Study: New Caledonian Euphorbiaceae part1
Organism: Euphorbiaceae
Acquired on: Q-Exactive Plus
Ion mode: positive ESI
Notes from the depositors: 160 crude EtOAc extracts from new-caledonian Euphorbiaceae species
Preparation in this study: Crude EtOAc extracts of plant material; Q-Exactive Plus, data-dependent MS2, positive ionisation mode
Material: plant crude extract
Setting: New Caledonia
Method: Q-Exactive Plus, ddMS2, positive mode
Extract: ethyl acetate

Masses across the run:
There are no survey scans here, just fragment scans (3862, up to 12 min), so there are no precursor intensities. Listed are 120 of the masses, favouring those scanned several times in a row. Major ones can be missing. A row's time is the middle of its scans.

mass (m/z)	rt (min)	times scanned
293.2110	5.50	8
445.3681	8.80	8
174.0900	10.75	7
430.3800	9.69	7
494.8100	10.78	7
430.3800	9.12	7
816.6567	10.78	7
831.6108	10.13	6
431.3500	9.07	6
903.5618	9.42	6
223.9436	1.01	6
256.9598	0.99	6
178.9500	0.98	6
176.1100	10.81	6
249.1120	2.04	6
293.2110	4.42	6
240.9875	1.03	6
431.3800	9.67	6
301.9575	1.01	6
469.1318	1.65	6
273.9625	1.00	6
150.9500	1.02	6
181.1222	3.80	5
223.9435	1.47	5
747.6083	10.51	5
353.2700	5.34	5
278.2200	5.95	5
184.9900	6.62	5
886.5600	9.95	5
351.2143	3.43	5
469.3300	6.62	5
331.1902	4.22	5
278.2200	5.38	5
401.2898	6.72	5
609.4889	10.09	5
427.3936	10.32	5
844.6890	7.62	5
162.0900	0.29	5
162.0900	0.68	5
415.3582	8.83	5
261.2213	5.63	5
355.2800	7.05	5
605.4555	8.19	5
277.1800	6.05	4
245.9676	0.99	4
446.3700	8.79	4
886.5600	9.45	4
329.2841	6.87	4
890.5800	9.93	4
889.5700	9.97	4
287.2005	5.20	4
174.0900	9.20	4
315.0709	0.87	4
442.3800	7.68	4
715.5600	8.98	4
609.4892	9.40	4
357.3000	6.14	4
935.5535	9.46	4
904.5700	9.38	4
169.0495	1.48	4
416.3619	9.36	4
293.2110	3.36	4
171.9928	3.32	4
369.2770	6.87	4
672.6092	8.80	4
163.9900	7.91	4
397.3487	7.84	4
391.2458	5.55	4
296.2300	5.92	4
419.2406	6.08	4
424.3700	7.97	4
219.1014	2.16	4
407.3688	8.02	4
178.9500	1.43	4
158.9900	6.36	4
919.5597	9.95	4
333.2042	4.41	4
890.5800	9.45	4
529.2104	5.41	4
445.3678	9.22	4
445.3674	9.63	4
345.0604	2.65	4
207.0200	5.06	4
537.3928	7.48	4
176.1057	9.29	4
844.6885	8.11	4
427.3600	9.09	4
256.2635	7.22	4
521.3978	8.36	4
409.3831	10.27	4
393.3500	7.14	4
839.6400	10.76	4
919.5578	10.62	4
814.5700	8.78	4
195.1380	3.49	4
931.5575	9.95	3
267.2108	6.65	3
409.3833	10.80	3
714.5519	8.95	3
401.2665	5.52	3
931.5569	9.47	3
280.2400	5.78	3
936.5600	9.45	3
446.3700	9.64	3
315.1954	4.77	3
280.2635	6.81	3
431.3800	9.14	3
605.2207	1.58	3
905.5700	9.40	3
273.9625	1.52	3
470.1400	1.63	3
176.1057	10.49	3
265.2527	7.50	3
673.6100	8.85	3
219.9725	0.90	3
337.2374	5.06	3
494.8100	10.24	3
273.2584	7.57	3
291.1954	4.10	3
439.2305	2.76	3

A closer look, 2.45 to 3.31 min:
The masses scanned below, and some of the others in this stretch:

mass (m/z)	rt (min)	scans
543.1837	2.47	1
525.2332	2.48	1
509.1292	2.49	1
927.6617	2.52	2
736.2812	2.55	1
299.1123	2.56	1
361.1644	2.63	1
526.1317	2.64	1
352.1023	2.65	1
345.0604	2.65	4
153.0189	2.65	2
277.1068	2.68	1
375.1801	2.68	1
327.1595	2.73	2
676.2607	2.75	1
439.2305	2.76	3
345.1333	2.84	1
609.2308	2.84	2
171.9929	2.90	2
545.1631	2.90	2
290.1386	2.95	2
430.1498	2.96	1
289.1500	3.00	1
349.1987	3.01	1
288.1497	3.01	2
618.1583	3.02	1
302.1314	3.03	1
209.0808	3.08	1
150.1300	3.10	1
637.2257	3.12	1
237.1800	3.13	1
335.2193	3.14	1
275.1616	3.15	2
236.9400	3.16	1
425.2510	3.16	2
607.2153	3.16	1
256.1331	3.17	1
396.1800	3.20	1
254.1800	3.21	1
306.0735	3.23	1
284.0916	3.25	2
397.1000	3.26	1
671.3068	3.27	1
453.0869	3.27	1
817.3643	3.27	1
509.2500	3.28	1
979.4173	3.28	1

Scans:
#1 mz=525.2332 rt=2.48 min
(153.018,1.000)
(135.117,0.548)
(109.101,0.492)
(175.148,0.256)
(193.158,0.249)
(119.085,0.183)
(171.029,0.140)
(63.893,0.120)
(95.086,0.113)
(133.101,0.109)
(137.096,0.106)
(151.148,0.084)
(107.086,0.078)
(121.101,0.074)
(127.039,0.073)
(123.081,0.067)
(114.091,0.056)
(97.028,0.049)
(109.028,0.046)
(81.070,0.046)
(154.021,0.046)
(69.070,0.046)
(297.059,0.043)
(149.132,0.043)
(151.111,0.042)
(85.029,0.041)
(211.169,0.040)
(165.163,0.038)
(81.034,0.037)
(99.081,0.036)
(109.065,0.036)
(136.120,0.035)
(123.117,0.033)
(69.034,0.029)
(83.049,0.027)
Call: Level 2: C26H36O11 | [M+H]+ | CC(CCC1=C(C)CC(=O)CC1(C)C)OC1OC(COC(=O)c2cc(O)c(O)c(O)c2)C(O)C(O)C1O Alternative with the same formula: CC1=CC(=O)CC(C)(C)C1CCC(C)OC1OC(COC(=O)c2cc(O)c(O)c(O)c2)C(O)C(O)C1O.
Peaks:
  211.169 = C13H23O2+
  193.158 = C13H21O+
  175.148 = C13H19+
  171.029 = C7H7O5+
  165.163 = C12H21+
  153.018 = C7H5O4+
  151.148 = C11H19+
  151.111 = C10H15O+
  149.132 = C11H17+
  137.096 = C9H13O+
  135.117 = C10H15+
  133.101 = C10H13+
  127.039 = C6H7O3+
  123.117 = C9H15+
  123.081 = C8H11O+
  119.085 = C9H11+
  109.101 = C8H13+
  109.065 = C7H9O+
  109.028 = C6H5O2+
  107.086 = C8H11+
  99.081 = C6H11O+
  97.028 = C5H5O2+
  95.086 = C7H11+
  85.029 = C4H5O2+
  83.049 = C5H7O+
  81.070 = C6H9+
  81.034 = C5H5O+

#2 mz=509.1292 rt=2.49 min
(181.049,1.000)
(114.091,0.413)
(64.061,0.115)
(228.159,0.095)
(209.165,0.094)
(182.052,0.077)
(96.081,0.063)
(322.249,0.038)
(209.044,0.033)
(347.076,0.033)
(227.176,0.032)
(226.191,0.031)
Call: Small ions: 114.091 C6H12NO+, 96.081 C6H10N+.

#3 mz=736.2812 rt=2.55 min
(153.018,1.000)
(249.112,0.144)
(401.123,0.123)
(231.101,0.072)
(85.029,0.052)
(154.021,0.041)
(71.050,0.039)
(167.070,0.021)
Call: Small ions: 85.029 C4H5O2+.

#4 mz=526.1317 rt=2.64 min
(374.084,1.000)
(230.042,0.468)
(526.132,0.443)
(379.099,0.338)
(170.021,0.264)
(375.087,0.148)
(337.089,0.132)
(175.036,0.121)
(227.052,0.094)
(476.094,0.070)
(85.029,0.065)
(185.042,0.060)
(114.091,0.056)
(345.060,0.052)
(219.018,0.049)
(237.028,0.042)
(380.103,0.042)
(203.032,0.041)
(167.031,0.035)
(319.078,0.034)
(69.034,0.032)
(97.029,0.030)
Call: Small ions: 114.091 C6H12NO+, 85.029 C4H5O2+.

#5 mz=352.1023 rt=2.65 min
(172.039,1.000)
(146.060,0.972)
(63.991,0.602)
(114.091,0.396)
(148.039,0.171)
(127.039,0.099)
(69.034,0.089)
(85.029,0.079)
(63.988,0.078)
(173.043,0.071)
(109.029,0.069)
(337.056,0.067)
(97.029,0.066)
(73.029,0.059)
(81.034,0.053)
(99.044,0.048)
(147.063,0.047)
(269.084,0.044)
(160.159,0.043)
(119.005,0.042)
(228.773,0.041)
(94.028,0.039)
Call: Small ions: 127.039 C6H7O3+, 114.091 C6H12NO+, 109.029 C6H5O2+, 97.029 C5H5O2+, 85.029 C4H5O2+, 81.034 C5H5O+, 73.029 C3H5O2+, 69.034 C4H5O+.

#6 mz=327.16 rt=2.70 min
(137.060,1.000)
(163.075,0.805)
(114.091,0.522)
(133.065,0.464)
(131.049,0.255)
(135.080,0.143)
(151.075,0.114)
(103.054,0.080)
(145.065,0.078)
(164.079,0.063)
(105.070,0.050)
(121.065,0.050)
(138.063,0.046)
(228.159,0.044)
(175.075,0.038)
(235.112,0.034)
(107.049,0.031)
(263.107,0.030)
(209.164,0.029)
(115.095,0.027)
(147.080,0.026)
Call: Neutral formula C20H26O6 ([M+H-2H2O]+); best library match Secoisolariciresinol, SMILES COc1cc(CC(CO)C(CO)Cc2ccc(O)c(OC)c2)ccc1O.
Peaks:
  263.107 = C18H15O2+
  235.112 = C17H15O+ loss of C3H8O3
  175.075 = C11H11O2+
  163.075 = C10H11O2+
  151.075 = C9H11O2+
  147.080 = C10H11O+
  145.065 = C10H9O+
  137.060 = C8H9O2+ (*Cc1ccc(O)c(OC)c1)
  135.080 = C9H11O+
  133.065 = C9H9O+
  131.049 = C9H7O+
  121.065 = C8H9O+
  107.049 = C7H7O+ hydroxybenzyl
  105.070 = C8H9+
  103.054 = C8H7+

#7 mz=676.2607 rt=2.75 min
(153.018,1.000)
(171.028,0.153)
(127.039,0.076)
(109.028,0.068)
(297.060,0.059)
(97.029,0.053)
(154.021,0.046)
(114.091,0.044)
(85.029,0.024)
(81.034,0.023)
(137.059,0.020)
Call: Small ions: 127.039 C6H7O3+, 109.028 C6H5O2+, 97.029 C5H5O2+.

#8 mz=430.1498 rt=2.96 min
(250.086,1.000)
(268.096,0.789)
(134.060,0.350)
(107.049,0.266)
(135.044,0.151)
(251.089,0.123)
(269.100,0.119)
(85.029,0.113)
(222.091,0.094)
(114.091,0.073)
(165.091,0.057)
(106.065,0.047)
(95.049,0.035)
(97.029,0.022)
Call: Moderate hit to Acuminaminoside, Nc1oc2ccccc2c1C(=O)Cc1ccccc1OC1OC(CO)C(O)C(O)C1O; C22H23NO8 as [M+H]+. The formula is firmer than the structure.
Peaks:
  268.096 = C16H14NO3+
  250.086 = C16H12NO2+
  222.091 = C15H12NO+
  135.044 = C8H7O2+
  134.060 = C8H8NO+
  107.049 = C7H7O+
  106.065 = C7H8N+
  97.029 = C5H5O2+

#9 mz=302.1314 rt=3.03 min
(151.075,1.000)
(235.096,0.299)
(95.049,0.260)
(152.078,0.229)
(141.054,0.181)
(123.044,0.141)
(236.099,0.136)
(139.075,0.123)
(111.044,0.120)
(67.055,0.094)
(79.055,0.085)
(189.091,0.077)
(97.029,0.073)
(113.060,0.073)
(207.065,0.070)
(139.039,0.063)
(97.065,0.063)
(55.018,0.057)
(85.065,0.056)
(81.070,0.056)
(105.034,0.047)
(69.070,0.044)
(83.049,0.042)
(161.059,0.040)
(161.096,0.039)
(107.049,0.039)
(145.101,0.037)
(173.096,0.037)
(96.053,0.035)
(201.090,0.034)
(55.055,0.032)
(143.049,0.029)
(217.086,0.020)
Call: Small ions: 113.060 C6H9O2+, 97.065 C6H9O+, 97.029 C5H5O2+, 95.049 C6H7O+, 85.065 C5H9O+, 81.070 C6H9+, 79.055 C6H7+, 67.055 C5H7+, 55.018 C3H3O+.

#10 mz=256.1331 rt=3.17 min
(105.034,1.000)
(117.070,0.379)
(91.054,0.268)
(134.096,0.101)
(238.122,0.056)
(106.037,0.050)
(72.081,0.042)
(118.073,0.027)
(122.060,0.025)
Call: [M+H]+, C16H17NO2, O=C(NC(CO)Cc1ccccc1)c1ccccc1, N-Benzoyl-L-phenylalaninol [level 2].
Peaks:
  134.096 = C9H12N+
  122.060 = C7H8NO+ (*NC(=O)c1ccccc1)
  117.070 = C9H9+
  105.034 = C7H5O+ benzoyl
  91.054 = C7H7+ benzyl/tropylium

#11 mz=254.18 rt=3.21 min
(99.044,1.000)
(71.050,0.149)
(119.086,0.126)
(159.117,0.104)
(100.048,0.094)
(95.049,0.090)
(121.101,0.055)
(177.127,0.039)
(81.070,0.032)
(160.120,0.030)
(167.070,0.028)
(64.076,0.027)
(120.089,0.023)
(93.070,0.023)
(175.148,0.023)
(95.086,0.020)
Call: No confident match or formula.

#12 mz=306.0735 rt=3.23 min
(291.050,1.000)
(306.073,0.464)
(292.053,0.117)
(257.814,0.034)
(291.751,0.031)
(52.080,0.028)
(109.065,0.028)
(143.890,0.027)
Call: No annotation.

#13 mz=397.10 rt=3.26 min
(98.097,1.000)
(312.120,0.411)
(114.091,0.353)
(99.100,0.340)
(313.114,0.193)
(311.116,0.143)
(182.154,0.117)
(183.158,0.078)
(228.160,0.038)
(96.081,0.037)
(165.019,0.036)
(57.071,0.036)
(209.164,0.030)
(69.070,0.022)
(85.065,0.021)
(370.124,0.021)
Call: Small ions: 114.091 C6H12NO+, 98.097 C6H12N+.

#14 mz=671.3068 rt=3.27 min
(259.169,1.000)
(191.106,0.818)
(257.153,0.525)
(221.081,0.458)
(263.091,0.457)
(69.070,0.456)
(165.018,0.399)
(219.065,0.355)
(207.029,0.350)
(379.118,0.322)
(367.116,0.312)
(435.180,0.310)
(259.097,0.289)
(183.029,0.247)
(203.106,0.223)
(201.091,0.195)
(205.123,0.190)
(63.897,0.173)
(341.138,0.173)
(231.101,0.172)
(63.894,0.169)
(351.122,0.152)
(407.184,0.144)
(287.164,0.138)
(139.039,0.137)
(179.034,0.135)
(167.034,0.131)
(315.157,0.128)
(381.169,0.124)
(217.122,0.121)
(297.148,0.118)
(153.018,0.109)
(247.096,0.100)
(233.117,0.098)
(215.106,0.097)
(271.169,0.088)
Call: Small ions: 165.018 C8H5O4+, 139.039 C7H7O3+, 69.070 C5H9+.

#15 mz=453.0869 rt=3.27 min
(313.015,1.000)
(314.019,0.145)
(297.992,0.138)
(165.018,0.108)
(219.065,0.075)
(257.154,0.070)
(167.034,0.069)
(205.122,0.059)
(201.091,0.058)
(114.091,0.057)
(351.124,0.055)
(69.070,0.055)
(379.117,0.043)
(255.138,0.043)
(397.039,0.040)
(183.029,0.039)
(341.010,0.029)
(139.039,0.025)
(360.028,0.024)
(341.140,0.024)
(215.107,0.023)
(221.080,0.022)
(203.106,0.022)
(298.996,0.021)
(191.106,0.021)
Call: Small ions: 114.091 C6H12NO+, 69.070 C5H9+.

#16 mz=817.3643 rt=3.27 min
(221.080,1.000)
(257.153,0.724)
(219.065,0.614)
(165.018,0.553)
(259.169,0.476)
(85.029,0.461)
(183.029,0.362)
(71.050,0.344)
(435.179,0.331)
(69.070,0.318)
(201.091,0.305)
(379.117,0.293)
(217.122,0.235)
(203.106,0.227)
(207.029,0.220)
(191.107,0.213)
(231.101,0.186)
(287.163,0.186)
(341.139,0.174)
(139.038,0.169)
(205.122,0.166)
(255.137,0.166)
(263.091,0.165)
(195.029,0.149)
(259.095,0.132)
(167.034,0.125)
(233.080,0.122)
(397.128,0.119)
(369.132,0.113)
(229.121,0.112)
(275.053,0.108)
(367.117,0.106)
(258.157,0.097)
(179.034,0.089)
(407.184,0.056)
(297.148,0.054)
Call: Small ions: 85.029 C4H5O2+, 71.050 C4H7O+, 69.070 C5H9+.

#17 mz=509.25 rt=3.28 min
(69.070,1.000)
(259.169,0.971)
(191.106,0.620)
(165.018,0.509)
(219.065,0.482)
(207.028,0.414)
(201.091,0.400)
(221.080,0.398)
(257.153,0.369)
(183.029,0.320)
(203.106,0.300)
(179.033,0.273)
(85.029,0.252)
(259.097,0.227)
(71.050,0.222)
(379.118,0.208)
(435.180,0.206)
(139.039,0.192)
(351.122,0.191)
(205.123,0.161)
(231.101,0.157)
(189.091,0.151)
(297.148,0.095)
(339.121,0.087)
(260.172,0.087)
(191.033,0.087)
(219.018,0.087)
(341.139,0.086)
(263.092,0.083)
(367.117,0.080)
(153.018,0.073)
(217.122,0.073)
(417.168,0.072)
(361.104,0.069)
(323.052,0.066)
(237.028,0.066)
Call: Small ions: 165.018 C8H5O4+, 139.039 C7H7O3+, 85.029 C4H5O2+, 71.050 C4H7O+, 69.070 C5H9+.

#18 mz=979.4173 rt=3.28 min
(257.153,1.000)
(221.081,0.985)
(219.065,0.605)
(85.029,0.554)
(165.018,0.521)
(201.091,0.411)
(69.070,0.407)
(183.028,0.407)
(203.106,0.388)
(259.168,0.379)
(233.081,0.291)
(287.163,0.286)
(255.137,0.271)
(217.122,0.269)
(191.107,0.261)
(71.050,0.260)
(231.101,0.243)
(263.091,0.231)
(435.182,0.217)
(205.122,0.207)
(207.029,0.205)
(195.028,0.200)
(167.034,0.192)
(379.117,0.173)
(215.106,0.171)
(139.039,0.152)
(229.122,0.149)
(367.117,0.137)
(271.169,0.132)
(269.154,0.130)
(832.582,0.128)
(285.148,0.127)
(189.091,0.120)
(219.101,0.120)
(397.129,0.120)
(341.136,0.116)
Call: Small ions: 139.039 C7H7O3+, 85.029 C4H5O2+, 71.050 C4H7O+, 69.070 C5H9+.

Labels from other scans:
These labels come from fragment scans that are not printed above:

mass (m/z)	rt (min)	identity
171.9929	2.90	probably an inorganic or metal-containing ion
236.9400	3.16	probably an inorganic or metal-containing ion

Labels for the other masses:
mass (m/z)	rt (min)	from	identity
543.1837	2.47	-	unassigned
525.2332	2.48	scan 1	putatively CC1=C(CCC(C)OC2OC(COC(=O)c3cc(O)c(O)c(O)c3)C(O)C(O)C2O)C(C)(C)CC(=O)C1 or an isomer, C26H36O11 [M+H]+
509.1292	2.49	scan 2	unassigned
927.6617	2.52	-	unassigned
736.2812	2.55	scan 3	unassigned
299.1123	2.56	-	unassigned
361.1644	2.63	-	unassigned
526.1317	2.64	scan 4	unassigned
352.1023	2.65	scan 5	unassigned
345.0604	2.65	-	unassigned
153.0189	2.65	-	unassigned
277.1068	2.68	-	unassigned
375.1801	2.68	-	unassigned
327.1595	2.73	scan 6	putatively Secoisolariciresinol, C20H26O6 [M+H-2H2O]+
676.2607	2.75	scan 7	unassigned
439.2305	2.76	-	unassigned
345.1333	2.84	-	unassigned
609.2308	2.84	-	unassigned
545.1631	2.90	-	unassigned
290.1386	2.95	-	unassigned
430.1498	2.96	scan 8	tentatively Acuminaminoside or an isomer, C22H23NO8 [M+H]+
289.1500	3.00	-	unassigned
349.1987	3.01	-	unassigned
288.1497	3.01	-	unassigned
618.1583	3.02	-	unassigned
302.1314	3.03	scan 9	unassigned
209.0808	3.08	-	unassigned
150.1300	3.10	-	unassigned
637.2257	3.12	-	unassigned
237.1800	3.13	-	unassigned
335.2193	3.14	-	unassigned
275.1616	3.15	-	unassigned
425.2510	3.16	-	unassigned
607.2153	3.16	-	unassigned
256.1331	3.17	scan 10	putatively N-Benzoyl-L-phenylalaninol, C16H17NO2 [M+H]+
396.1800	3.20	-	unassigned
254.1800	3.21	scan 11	unassigned
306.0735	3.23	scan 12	unassigned
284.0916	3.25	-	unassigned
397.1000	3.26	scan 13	unassigned
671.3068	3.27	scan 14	unassigned
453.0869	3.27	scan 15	unassigned
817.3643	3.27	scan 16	unassigned
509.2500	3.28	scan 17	unassigned
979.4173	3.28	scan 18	unassigned